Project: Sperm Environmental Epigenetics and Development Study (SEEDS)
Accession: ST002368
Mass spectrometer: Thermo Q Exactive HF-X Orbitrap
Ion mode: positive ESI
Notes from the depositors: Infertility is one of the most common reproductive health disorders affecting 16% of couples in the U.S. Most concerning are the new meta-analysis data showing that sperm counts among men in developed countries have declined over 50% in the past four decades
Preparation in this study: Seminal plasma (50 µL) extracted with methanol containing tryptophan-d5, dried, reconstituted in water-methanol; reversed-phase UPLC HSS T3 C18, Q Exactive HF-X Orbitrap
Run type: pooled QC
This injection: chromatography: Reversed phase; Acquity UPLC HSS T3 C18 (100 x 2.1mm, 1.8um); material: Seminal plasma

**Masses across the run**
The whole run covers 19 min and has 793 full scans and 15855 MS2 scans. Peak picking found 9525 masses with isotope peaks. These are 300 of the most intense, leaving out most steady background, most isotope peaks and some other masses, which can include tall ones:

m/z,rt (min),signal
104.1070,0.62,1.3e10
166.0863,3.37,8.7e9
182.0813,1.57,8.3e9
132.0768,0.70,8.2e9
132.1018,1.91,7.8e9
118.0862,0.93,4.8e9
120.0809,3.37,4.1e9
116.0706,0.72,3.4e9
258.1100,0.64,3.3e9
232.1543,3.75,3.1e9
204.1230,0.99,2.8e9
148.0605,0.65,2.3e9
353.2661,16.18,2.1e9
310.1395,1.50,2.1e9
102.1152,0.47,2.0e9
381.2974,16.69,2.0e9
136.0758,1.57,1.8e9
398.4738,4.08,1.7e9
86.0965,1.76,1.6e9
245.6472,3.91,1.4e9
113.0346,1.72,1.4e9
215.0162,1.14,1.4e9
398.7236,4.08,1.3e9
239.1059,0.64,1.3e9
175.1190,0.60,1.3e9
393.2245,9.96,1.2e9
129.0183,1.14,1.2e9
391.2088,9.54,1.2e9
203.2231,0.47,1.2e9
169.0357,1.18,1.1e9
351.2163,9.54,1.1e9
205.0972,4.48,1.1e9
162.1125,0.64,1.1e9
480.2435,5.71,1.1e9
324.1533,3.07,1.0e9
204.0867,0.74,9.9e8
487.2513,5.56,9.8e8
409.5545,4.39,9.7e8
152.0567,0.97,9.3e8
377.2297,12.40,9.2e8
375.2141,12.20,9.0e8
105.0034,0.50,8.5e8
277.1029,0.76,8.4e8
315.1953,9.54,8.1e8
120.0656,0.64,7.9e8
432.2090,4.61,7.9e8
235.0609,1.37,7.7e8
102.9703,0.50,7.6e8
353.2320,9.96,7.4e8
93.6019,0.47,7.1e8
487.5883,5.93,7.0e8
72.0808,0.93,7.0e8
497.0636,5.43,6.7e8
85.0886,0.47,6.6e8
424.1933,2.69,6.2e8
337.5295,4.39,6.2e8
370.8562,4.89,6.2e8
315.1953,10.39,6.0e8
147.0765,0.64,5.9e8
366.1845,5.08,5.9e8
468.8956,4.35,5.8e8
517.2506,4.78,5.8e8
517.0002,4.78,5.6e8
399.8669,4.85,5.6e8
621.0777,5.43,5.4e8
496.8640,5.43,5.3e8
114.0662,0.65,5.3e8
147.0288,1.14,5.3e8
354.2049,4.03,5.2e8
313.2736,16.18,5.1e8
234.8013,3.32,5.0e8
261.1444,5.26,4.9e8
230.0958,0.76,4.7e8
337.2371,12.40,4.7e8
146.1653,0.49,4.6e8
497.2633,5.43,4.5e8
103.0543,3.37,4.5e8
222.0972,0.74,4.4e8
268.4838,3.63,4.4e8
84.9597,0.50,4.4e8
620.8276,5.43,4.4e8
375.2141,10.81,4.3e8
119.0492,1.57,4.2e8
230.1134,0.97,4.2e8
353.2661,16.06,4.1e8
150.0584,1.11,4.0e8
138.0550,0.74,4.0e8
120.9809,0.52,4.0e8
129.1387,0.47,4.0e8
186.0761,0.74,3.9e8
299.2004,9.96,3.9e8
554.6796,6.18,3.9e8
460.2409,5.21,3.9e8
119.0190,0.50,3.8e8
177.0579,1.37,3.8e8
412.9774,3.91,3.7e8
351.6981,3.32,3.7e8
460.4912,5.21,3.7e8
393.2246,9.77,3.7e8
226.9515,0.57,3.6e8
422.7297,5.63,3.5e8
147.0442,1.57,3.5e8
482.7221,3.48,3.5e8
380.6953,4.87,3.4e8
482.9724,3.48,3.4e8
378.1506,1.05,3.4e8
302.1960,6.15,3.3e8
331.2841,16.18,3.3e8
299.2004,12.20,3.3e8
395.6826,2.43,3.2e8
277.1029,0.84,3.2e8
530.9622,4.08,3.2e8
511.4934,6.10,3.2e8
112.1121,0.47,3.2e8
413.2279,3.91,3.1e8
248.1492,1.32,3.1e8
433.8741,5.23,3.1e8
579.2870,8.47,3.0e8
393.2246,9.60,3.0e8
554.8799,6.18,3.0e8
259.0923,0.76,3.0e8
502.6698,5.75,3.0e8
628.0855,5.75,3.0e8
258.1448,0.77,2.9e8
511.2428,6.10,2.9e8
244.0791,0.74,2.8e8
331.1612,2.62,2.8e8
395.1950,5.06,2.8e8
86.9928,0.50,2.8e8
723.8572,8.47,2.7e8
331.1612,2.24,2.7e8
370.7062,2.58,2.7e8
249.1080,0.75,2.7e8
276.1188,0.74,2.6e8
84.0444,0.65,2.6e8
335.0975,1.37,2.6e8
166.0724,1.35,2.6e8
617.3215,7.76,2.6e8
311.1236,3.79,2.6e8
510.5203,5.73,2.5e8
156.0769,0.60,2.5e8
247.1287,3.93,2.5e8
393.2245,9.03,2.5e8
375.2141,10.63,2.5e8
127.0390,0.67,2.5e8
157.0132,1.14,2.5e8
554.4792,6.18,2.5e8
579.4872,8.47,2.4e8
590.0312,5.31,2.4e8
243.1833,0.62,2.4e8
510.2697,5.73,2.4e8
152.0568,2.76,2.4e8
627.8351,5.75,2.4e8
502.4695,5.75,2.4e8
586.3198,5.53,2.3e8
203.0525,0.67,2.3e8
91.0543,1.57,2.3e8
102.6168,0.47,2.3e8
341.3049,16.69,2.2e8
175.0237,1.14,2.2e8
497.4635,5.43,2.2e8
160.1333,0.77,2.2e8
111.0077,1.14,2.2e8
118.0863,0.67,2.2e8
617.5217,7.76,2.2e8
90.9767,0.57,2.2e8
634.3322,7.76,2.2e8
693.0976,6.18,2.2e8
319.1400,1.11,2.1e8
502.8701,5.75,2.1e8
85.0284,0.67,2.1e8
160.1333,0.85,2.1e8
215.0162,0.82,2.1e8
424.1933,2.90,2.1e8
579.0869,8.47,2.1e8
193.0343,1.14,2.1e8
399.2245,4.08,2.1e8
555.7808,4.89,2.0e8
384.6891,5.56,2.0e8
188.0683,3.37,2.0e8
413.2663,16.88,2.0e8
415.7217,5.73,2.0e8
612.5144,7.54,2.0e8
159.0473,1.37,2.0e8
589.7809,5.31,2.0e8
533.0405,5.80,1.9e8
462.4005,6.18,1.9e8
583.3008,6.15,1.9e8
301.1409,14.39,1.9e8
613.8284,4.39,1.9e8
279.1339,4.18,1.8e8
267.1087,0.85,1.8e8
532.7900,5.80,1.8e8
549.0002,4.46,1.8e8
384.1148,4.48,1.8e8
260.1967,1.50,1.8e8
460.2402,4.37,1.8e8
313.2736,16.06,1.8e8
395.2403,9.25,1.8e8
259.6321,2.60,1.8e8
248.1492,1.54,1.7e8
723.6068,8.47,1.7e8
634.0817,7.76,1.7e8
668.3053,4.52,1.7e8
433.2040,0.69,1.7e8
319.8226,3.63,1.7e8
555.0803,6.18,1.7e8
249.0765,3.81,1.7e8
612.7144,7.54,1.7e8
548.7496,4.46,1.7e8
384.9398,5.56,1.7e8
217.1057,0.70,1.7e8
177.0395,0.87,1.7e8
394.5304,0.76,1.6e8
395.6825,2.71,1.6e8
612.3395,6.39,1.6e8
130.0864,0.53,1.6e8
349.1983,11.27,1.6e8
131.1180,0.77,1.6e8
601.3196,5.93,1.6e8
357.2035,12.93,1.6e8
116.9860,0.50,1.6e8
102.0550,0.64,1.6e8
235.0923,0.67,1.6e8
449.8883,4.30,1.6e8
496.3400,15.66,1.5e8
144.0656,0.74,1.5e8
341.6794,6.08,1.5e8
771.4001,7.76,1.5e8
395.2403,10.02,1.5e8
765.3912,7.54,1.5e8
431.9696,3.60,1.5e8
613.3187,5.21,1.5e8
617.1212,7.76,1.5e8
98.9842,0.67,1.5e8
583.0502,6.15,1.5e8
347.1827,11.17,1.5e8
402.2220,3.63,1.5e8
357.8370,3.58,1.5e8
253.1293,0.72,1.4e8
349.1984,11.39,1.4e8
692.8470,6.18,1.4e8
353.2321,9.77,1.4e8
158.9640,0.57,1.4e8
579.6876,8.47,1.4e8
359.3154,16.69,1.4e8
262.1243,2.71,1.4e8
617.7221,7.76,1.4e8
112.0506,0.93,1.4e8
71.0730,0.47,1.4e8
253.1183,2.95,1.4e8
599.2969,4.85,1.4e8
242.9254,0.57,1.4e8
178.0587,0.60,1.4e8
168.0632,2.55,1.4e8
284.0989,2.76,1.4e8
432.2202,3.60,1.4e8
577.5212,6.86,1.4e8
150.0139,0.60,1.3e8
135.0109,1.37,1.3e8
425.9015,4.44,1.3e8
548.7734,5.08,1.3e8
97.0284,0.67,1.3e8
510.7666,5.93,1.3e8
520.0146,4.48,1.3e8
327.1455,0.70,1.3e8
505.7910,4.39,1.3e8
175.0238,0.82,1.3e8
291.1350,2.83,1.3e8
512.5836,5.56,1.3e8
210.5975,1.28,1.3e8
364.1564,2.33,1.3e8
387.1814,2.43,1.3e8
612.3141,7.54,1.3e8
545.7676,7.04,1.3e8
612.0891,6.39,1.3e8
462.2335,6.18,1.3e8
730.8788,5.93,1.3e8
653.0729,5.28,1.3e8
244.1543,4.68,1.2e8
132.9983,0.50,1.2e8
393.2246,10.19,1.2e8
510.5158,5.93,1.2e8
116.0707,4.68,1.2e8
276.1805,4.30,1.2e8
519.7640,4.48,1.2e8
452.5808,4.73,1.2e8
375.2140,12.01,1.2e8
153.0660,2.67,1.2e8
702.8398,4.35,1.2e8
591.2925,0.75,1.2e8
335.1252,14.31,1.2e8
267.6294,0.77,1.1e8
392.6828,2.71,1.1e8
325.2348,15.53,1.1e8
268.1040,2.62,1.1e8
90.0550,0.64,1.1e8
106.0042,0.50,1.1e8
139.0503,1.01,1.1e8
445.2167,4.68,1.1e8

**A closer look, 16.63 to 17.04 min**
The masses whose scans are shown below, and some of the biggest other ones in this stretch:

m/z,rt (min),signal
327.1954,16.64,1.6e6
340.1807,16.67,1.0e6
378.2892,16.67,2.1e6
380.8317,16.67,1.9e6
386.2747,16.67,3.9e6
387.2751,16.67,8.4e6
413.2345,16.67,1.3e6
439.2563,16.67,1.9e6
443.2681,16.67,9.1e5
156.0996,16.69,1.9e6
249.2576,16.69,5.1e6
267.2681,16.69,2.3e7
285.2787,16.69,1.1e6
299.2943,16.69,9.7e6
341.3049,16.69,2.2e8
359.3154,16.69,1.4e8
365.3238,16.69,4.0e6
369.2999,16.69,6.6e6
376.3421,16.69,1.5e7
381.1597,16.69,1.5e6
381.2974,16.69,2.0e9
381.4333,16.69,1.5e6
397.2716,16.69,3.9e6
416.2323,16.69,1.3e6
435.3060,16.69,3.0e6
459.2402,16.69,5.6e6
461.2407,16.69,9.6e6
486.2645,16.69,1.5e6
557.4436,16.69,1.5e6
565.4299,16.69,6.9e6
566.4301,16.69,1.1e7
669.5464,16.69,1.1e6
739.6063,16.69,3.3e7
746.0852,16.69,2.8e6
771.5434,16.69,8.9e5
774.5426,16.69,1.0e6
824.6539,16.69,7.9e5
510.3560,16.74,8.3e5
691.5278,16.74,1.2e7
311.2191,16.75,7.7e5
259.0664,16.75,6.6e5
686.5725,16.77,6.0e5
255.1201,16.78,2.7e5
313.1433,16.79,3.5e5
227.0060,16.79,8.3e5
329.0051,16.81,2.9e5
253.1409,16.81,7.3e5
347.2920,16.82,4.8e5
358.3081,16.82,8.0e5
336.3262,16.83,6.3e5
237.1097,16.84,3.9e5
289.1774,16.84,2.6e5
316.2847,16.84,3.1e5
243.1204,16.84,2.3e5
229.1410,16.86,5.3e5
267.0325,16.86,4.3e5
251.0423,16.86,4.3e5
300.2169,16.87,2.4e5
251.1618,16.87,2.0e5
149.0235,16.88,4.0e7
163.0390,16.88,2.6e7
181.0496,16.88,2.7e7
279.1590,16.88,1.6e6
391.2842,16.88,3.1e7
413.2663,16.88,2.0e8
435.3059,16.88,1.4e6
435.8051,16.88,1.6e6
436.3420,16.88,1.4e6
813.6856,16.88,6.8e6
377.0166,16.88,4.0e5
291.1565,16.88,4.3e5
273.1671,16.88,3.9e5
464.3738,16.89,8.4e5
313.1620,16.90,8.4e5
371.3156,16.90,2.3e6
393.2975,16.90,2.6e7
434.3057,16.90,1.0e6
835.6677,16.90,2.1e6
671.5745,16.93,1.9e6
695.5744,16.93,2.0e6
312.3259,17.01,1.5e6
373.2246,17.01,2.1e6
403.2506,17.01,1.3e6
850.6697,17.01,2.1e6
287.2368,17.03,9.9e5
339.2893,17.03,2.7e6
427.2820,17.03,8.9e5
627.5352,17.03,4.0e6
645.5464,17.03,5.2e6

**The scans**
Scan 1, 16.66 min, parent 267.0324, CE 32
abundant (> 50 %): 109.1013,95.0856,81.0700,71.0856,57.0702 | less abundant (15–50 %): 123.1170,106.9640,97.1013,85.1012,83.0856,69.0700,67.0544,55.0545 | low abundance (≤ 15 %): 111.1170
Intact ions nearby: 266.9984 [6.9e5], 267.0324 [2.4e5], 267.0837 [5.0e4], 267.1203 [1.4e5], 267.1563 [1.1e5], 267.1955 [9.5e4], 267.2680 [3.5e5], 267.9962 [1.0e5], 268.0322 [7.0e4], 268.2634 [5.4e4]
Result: Likely inorganic or metal-containing ion. This scan alone may not settle the call. The spectrum may be mixed.

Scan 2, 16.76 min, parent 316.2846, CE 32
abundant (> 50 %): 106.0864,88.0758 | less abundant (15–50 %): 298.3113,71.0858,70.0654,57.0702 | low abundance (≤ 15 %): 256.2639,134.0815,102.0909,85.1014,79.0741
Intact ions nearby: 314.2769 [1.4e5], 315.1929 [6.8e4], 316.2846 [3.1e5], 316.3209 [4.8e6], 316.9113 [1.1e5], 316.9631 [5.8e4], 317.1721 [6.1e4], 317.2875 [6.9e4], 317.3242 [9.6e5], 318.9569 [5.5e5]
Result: Ion C18H38NO3+, likely [M+H]+ of C18H37NO3; structure open. The spectrum may be mixed.
Peak assignments:
- m/z 57.0702 C4H9+
- m/z 70.0654 C4H8N+
- m/z 71.0858 C5H11+
- m/z 85.1014 C6H13+
- m/z 88.0758 C4H10NO+
- m/z 102.0909 C5H12NO+
- m/z 106.0864 C4H12NO2+
- m/z 134.0815 C5H12NO3+
- m/z 256.2639 C16H34NO+ loss of C2H4O2
Possible structures for C18H37NO3 [M+H]+ (probability):
- N,N-bis(2-hydroxyethyl)tetradecanamide, CCCCCCCCCCCCCC(=O)N(CCO)CCO (0.25)
- not listed (0.75)

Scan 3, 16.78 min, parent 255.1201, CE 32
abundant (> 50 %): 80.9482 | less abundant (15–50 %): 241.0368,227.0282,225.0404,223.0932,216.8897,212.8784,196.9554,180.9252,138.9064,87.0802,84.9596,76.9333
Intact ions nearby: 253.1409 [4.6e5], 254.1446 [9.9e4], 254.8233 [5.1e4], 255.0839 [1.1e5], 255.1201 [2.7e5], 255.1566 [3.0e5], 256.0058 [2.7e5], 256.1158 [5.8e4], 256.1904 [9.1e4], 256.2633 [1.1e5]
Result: Mass differences fit CH4O to 223.0932. Fragments with one fitting formula: 87.0802 C5H11O+. The spectrum may be mixed.

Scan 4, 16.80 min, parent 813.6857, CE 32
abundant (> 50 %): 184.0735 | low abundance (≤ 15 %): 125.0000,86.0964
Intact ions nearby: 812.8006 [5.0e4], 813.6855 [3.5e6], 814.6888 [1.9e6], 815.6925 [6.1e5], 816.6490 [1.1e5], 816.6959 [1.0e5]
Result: [M+H]+ of SM 42:2;O2, C47H93N2O6P (rule-based lipid annotation).
Peak assignments:
- m/z 86.0964 C5H12N+
- m/z 125.0000 C2H6O4P+
- m/z 184.0735 C5H15NO4P+

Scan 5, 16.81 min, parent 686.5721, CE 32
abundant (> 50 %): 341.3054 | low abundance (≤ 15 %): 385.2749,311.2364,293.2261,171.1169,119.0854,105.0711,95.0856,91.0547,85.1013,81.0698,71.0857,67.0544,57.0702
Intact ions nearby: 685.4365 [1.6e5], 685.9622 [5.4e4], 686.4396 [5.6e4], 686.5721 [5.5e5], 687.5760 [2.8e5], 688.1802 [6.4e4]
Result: Level 3: DG 18:0_22:6 | C43H72O5 | [M+NH4]+.
Peak assignments:
- m/z 57.0702 C4H9+
- m/z 67.0544 C5H7+
- m/z 71.0857 C5H11+
- m/z 81.0698 C6H9+
- m/z 85.1013 C6H13+
- m/z 91.0547 C7H7+
- m/z 95.0856 C7H11+
- m/z 119.0854 C9H11+
- m/z 171.1169 C13H15+
- m/z 293.2261 C22H29+
- m/z 311.2364 C22H31O+
- m/z 341.3054 C21H41O3+
- m/z 385.2749 C25H37O3+

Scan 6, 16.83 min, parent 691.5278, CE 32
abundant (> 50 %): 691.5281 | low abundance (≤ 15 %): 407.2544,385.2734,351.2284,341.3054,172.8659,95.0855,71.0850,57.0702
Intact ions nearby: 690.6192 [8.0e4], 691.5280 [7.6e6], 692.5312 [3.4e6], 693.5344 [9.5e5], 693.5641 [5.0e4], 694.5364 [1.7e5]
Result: Elutes with scan 5, and the two masses fit one molecule, C43H72O5, as [M+NH4]+ there and [M+Na]+ here. That would make the ion C43H72NaO5+.

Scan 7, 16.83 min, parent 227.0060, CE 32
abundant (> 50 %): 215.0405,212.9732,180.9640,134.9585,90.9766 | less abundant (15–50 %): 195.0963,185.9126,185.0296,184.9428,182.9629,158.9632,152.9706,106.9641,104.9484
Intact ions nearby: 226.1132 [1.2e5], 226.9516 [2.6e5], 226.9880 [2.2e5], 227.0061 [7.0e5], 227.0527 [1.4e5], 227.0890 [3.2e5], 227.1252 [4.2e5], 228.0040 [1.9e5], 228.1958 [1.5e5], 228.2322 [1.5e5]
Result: Likely inorganic or metal-containing ion. The spectrum may be mixed.

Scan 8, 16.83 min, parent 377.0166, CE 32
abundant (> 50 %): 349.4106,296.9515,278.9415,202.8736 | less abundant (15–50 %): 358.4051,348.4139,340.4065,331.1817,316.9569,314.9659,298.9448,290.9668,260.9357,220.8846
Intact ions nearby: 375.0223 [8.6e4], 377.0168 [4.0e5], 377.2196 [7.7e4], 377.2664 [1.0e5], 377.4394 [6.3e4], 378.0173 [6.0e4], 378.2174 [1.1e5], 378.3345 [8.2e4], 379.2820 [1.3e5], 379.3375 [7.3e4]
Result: Likely inorganic or metal-containing ion.

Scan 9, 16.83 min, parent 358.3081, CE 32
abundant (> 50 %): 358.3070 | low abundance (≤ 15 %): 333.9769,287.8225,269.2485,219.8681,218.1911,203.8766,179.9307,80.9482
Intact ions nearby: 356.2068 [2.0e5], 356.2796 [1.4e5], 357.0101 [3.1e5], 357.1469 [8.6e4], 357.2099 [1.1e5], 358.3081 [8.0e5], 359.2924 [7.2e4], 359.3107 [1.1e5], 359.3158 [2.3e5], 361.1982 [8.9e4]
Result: Ion formula C22H41NNaO+; adduct and structure open. Another ion of the same compound would help confirm this.

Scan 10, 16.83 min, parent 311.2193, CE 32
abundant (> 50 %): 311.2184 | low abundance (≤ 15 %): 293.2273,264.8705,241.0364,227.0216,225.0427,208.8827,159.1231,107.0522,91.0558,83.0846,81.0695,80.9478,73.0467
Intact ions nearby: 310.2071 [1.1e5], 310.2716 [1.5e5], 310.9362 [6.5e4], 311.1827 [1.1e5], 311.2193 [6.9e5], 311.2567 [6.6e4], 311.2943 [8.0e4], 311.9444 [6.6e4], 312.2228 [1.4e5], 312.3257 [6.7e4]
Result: Likely magnesium adduct ion: MgC18H32ONa+.

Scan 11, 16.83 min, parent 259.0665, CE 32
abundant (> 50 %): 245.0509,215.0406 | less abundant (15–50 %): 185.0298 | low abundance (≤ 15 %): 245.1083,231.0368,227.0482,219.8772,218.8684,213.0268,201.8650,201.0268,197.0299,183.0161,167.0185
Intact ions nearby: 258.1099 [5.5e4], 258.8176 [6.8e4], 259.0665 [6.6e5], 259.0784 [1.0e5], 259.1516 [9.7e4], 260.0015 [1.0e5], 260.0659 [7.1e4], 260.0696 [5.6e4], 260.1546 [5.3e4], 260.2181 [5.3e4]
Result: Ranked ion formulas (unconfirmed): C8H19O5S2+, score 0.10.

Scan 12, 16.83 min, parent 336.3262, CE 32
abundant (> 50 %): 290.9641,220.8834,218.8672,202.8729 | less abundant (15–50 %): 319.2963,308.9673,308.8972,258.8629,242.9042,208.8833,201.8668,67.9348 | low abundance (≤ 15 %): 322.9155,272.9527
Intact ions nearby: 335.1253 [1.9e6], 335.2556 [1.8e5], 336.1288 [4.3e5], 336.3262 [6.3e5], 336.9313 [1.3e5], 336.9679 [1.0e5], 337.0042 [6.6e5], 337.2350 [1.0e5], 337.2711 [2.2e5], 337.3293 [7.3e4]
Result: Ion formula C22H42NO+; adduct and structure open. This scan alone may not settle the call. Some main peaks are unassigned, so the spectrum may be mixed. The spectrum may be mixed.

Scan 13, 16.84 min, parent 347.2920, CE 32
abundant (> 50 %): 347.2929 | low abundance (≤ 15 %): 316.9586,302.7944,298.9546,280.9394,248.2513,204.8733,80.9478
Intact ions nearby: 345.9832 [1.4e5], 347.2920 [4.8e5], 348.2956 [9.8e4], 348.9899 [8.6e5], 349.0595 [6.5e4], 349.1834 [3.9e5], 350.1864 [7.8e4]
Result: Ion formula C21H40NaO2+; adduct and structure open. Another ion of the same compound would help confirm this.

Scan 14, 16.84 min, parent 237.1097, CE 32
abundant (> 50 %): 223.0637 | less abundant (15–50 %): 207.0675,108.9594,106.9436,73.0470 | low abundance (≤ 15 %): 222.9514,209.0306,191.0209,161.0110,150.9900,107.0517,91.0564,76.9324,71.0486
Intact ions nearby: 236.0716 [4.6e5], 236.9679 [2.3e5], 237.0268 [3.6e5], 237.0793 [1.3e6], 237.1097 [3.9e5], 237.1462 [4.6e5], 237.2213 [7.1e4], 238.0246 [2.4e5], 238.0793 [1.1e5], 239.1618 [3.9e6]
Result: Likely siloxane background ion. The spectrum may be mixed.

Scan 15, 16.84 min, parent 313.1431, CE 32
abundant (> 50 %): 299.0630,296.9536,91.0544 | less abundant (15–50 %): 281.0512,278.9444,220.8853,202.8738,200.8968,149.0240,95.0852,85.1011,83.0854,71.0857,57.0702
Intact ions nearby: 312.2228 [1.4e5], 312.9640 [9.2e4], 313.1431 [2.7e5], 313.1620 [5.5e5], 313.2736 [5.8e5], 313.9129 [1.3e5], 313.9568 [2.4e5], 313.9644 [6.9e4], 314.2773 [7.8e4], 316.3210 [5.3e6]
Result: Fragments with one fitting formula: 95.0852 C7H11+, 91.0544 C7H7+, 85.1011 C6H13+, 83.0854 C6H11+, 71.0857 C5H11+, 57.0702 C4H9+. The spectrum may be mixed.

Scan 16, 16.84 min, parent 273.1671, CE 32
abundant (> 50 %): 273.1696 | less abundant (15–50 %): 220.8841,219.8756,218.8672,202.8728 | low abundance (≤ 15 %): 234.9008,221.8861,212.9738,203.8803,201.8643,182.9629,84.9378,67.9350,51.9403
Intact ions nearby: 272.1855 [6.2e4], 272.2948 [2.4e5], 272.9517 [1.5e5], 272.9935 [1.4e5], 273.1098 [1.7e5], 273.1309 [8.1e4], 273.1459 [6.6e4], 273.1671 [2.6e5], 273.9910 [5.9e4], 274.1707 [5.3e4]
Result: Likely inorganic or metal-containing ion. The spectrum may be mixed.

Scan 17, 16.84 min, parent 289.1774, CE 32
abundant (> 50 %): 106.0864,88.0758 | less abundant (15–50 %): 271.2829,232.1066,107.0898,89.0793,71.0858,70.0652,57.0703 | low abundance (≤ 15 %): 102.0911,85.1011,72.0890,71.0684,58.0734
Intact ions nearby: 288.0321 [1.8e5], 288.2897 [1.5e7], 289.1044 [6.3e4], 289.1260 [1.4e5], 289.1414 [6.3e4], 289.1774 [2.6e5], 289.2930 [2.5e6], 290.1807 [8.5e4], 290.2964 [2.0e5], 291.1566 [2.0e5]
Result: Fragments with one fitting formula: 106.0864 C4H12NO2+, 102.0911 C5H12NO+, 88.0758 C4H10NO+, 85.1011 C6H13+, 71.0858 C5H11+, 70.0652 C4H8N+, 57.0703 C4H9+. The spectrum may be mixed.

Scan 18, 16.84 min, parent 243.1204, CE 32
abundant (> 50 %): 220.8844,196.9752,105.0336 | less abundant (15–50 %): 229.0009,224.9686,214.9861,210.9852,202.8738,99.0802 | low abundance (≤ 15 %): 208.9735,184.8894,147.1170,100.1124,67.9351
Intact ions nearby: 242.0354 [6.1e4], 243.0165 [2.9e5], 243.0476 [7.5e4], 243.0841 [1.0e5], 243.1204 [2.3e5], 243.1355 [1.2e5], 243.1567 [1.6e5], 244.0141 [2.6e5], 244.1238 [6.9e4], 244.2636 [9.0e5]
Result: Fragments with one fitting formula: 100.1124 C6H14N+, 99.0802 C6H11O+. The spectrum may be mixed.

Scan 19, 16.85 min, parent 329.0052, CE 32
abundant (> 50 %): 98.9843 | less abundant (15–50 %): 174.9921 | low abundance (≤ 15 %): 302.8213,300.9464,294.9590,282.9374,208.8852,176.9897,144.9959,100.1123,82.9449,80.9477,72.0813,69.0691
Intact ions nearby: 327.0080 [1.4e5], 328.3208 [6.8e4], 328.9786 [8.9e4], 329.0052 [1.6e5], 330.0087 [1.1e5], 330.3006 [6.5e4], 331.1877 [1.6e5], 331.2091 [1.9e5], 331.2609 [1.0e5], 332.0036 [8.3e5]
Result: Likely inorganic or metal-containing ion.

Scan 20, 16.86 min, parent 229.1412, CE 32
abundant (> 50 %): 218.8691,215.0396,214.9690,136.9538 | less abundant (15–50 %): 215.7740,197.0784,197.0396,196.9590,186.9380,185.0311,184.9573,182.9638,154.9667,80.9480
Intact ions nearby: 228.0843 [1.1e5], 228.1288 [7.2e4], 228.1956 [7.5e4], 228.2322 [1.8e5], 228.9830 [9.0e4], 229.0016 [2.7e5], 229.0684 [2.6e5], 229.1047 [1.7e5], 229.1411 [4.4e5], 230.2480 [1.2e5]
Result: Likely inorganic or metal-containing ion. The spectrum may be mixed.

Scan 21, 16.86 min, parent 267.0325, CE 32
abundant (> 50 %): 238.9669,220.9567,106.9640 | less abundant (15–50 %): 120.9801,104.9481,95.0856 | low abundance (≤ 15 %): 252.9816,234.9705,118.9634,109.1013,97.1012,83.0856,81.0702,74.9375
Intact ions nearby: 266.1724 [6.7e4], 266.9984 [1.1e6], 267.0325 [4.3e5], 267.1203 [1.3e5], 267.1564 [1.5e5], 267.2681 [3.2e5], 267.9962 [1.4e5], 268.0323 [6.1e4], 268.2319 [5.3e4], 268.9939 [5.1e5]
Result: Likely inorganic or metal-containing ion. The spectrum may be mixed.

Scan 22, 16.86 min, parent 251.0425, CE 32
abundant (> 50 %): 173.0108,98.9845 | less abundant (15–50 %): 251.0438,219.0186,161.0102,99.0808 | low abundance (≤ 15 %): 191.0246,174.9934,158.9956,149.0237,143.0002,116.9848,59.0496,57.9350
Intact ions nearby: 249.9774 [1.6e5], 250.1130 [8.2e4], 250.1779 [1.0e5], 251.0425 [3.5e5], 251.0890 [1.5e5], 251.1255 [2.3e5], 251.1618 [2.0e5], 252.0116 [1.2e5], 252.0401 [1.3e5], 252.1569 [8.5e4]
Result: Likely metal adduct ion. The spectrum may be mixed.

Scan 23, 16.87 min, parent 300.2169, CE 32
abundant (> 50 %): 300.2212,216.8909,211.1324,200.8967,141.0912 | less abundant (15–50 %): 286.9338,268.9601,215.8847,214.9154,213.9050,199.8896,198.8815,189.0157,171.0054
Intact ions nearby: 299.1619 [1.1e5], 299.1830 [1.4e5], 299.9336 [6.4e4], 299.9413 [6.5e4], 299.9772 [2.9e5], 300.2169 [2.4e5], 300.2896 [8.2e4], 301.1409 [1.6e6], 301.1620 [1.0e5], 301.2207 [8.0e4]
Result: Fragments with one fitting formula: 141.0912 C8H13O2+. The spectrum may be mixed.

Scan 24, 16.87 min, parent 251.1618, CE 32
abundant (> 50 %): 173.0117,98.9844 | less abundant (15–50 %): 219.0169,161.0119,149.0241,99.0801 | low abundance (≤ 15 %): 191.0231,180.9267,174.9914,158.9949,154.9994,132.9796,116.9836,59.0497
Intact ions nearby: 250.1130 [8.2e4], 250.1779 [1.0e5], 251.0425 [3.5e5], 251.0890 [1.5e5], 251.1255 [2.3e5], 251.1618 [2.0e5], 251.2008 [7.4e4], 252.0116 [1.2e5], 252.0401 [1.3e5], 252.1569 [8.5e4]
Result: Fragments with one fitting formula: 99.0801 C6H11O+, 59.0497 C3H7O+. The spectrum may be mixed.

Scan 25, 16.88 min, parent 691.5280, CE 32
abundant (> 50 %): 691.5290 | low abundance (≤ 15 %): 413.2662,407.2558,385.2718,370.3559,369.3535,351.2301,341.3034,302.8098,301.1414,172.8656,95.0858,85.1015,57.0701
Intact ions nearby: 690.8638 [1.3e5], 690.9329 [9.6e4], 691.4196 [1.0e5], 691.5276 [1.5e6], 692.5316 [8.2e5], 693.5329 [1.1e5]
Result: Elutes with scan 5, and together they fit one molecule, C43H72O5, as [M+NH4]+ there and [M+Na]+ here. That would make the ion C43H72NaO5+.
Peak assignments:
- m/z 57.0701 C4H9+
- m/z 85.1015 C6H13+
- m/z 95.0858 C7H11+
- m/z 301.1414 C16H22NaO4+
- m/z 351.2301 C22H32NaO2+
- m/z 385.2718 C23H38NaO3+
- m/z 407.2558 C25H36NaO3+
- m/z 413.2662 C24H38NaO4+
- m/z 691.5290 C43H72NaO5+ (precursor)

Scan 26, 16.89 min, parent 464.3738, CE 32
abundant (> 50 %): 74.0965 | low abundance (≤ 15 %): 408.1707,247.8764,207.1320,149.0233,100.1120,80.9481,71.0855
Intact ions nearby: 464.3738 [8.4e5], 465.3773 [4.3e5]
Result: Best ion formula, uncertain: C28H50NO4+.
Peak assignments:
- m/z 74.0965 C4H12N+
- m/z 100.1120 C6H14N+
- m/z 149.0233 C8H5O3+

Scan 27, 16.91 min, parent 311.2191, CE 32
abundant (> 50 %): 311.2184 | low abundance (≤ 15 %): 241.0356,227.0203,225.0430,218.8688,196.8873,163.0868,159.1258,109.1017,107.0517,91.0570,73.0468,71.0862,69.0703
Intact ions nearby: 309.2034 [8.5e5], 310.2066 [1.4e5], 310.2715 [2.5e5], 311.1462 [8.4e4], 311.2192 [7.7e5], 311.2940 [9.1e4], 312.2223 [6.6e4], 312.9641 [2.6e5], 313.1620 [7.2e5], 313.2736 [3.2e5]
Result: Likely magnesium adduct ion: MgC18H32ONa+.

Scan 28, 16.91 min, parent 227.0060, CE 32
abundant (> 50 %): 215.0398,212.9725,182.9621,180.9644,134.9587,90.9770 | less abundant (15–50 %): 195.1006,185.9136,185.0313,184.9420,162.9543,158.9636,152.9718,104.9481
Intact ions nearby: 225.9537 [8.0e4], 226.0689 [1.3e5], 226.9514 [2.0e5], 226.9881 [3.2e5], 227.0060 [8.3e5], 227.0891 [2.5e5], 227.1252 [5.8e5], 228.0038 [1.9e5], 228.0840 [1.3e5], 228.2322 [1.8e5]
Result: Likely inorganic or metal-containing ion. The spectrum may be mixed.

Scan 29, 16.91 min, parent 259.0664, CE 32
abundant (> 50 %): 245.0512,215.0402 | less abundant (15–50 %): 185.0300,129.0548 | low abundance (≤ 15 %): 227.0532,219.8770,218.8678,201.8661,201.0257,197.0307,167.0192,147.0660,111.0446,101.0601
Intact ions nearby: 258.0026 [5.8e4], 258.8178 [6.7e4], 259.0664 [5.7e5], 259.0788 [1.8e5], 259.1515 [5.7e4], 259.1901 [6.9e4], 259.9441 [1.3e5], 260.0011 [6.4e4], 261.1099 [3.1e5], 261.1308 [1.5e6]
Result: Ranked ion formulas (unconfirmed): C8H19O5S2+, score 0.16.

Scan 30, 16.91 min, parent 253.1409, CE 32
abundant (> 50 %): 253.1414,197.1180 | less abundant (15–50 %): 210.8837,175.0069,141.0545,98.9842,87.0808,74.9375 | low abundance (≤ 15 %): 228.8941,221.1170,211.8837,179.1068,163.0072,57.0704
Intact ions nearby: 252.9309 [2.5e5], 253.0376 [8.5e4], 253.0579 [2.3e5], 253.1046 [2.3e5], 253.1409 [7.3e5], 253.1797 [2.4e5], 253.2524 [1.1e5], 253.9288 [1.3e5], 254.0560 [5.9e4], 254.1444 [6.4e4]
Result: Best ion formula, uncertain: C12H22NaO4+. The spectrum may be mixed.
Peak assignments:
- m/z 57.0704 C4H9+
- m/z 87.0808 C5H11O+
- m/z 141.0545 C7H9O3+
- m/z 179.1068 C11H15O2+
- m/z 197.1180 C11H17O3+
- m/z 253.1414 C12H22NaO4+ (precursor)
Possible structures for C12H22O4 [M+Na]+ (probability):
- Dodecanedioic acid, O=C(O)CCCCCCCCCCC(=O)O (0.40)
- not listed (0.60)

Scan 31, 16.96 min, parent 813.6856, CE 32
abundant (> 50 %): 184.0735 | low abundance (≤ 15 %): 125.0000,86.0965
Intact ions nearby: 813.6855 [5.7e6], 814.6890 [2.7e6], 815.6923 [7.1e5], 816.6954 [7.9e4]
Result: Fragments are those of a sphingomyelin. Mass fits SM 42:2;O2, C47H93N2O6P, as [M+H]+.
Peak assignments:
- m/z 86.0965 C5H12N+
- m/z 125.0000 C2H6O4P+
- m/z 184.0735 C5H15NO4P+

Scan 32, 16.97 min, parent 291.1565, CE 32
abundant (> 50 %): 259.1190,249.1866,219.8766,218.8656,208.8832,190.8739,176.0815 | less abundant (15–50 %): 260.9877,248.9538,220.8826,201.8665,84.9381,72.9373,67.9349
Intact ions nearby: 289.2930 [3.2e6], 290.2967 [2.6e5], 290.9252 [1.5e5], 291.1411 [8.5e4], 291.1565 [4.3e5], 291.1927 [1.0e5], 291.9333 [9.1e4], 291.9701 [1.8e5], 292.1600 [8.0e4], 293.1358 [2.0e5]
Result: Likely inorganic or metal-containing ion.

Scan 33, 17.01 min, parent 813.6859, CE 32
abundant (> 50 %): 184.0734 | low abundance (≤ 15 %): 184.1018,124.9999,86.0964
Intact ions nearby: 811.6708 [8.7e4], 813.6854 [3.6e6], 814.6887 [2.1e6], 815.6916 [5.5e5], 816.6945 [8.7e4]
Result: SM 42:2;O2, C47H93N2O6P, [M+H]+; sphingomyelin by its class-specific fragments.
Peak assignments:
- m/z 86.0964 C5H12N+
- m/z 124.9999 C2H6O4P+
- m/z 184.0734 C5H15NO4P+

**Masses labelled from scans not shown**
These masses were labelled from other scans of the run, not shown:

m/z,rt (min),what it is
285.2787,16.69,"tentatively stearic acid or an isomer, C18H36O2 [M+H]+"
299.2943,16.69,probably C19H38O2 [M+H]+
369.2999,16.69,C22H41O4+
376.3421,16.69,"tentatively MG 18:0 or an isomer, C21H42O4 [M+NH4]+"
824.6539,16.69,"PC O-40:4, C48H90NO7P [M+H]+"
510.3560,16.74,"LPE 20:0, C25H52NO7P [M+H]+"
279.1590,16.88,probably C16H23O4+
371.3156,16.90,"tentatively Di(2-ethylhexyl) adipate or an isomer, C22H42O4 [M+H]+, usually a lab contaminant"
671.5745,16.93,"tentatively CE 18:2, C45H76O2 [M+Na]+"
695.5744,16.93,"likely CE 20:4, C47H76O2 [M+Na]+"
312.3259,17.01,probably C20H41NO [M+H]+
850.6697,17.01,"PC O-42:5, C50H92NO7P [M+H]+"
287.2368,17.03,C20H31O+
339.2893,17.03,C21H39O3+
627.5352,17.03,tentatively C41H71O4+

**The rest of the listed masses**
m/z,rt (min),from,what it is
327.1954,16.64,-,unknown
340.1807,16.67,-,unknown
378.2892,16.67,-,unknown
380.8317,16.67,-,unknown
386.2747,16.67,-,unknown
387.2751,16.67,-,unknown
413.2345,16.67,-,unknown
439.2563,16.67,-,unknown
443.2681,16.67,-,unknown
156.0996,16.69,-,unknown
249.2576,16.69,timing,probably [M+H-2H2O]+ of the molecule that gives 285.2787 (tentatively stearic acid or an isomer)
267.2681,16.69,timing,probably [M+H-H2O]+ of the molecule that gives 285.2787 (tentatively stearic acid or an isomer)
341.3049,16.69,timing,probably [M+H-H2O]+ of the molecule that gives 376.3421 (tentatively MG 18:0 or an isomer)
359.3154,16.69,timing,probably [M+H]+ of the molecule that gives 376.3421 (tentatively MG 18:0 or an isomer)
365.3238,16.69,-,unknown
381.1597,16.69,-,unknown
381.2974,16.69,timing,probably [M+Na]+ of the molecule that gives 376.3421 (tentatively MG 18:0 or an isomer)
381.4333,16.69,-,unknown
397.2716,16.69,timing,probably [M+K]+ of the molecule that gives 376.3421 (tentatively MG 18:0 or an isomer)
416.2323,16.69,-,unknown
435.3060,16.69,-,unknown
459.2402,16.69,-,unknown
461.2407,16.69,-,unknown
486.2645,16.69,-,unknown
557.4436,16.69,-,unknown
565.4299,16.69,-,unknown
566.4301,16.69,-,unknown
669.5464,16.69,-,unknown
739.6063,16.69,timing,probably [2M+Na]+ of the molecule that gives 376.3421 (tentatively MG 18:0 or an isomer)
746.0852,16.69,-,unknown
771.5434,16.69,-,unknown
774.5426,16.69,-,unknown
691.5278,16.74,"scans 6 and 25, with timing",probably [M+Na]+ of the molecule that gives 686.5725 (DG 18:0_22:6)
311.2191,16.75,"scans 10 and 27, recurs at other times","probably a magnesium adduct ion (perhaps background, or a peak's tail)"
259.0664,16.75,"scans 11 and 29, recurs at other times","unknown (perhaps background, or a peak's tail)"
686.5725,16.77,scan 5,"DG 18:0_22:6, C43H72O5 [M+NH4]+"
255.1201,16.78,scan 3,unknown
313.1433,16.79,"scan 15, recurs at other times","unknown (perhaps background, or a peak's tail)"
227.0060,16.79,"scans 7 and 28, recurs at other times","probably an inorganic or metal-containing ion (perhaps background, or a peak's tail)"
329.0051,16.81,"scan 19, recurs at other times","probably an inorganic or metal-containing ion (perhaps background, or a peak's tail)"
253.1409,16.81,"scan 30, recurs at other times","tentatively C12H22NaO4+ (the spectrum may be mixed) (perhaps background, or a peak's tail)"
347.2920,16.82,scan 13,probably C21H40NaO2+
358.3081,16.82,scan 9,probably C22H41NNaO+
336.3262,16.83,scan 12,probably C22H42NO+ (the spectrum may be mixed)
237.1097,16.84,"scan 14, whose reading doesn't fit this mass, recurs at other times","unknown (perhaps background, or a peak's tail)"
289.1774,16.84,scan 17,unknown
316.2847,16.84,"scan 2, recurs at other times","probably C18H37NO3 [M+H]+ (the spectrum may be mixed) (perhaps background, or a peak's tail)"
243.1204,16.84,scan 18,unknown
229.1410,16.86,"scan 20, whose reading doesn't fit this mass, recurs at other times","unknown (perhaps background, or a peak's tail)"
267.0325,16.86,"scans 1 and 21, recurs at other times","probably an inorganic or metal-containing ion (perhaps background, or a peak's tail)"
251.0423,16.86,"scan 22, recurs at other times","probably a metal adduct ion (perhaps background, or a peak's tail)"
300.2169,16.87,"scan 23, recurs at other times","unknown (perhaps background, or a peak's tail)"
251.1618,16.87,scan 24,unknown
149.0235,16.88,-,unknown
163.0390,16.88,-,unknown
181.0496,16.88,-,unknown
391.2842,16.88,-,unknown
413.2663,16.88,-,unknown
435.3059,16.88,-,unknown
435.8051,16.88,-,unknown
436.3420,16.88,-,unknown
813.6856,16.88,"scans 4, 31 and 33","SM 42:2;O2, C47H93N2O6P [M+H]+"
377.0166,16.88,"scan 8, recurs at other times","probably an inorganic or metal-containing ion (perhaps background, or a peak's tail)"
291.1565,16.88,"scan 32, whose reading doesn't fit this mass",unknown
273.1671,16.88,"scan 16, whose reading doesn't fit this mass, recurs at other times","unknown (perhaps background, or a peak's tail)"
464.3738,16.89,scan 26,tentatively C28H50NO4+
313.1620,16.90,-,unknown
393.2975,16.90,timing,"probably [M+Na]+ of the molecule that gives 371.3156 (tentatively Di(2-ethylhexyl) adipate or an isomer), usually a lab contaminant"
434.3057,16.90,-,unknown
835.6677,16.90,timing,probably [M+Na]+ of the molecule that gives 813.6856 (SM 42:2;O2)
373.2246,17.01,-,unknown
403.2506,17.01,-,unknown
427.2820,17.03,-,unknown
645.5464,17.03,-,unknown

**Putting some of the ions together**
- At 16.69 min, 6 masses probably come from one molecule, tentatively MG 18:0 or an isomer (C21H42O4): 376.3421 [M+NH4]+, 359.3154 [M+H]+, 381.2974 [M+Na]+, 397.2716 [M+K]+, 341.3049 [M+H-H2O]+ and 739.6063 [2M+Na]+.
- At 16.69 min, 3 masses probably come from one molecule, tentatively stearic acid or an isomer (C18H36O2): 285.2787 [M+H]+, 267.2681 [M+H-H2O]+ and 249.2576 [M+H-2H2O]+.
- At 16.77 min, 2 masses probably come from one molecule, DG 18:0_22:6 (C43H72O5): 686.5725 [M+NH4]+ and 691.5278 [M+Na]+.
- At 16.88 min, 2 masses probably come from one molecule, SM 42:2;O2 (C47H93N2O6P): 813.6856 [M+H]+ and 835.6677 [M+Na]+.
- At 16.90 min, 2 masses probably come from one molecule, tentatively Di(2-ethylhexyl) adipate or an isomer (C22H42O4), usually a lab contaminant: 371.3156 [M+H]+ and 393.2975 [M+Na]+.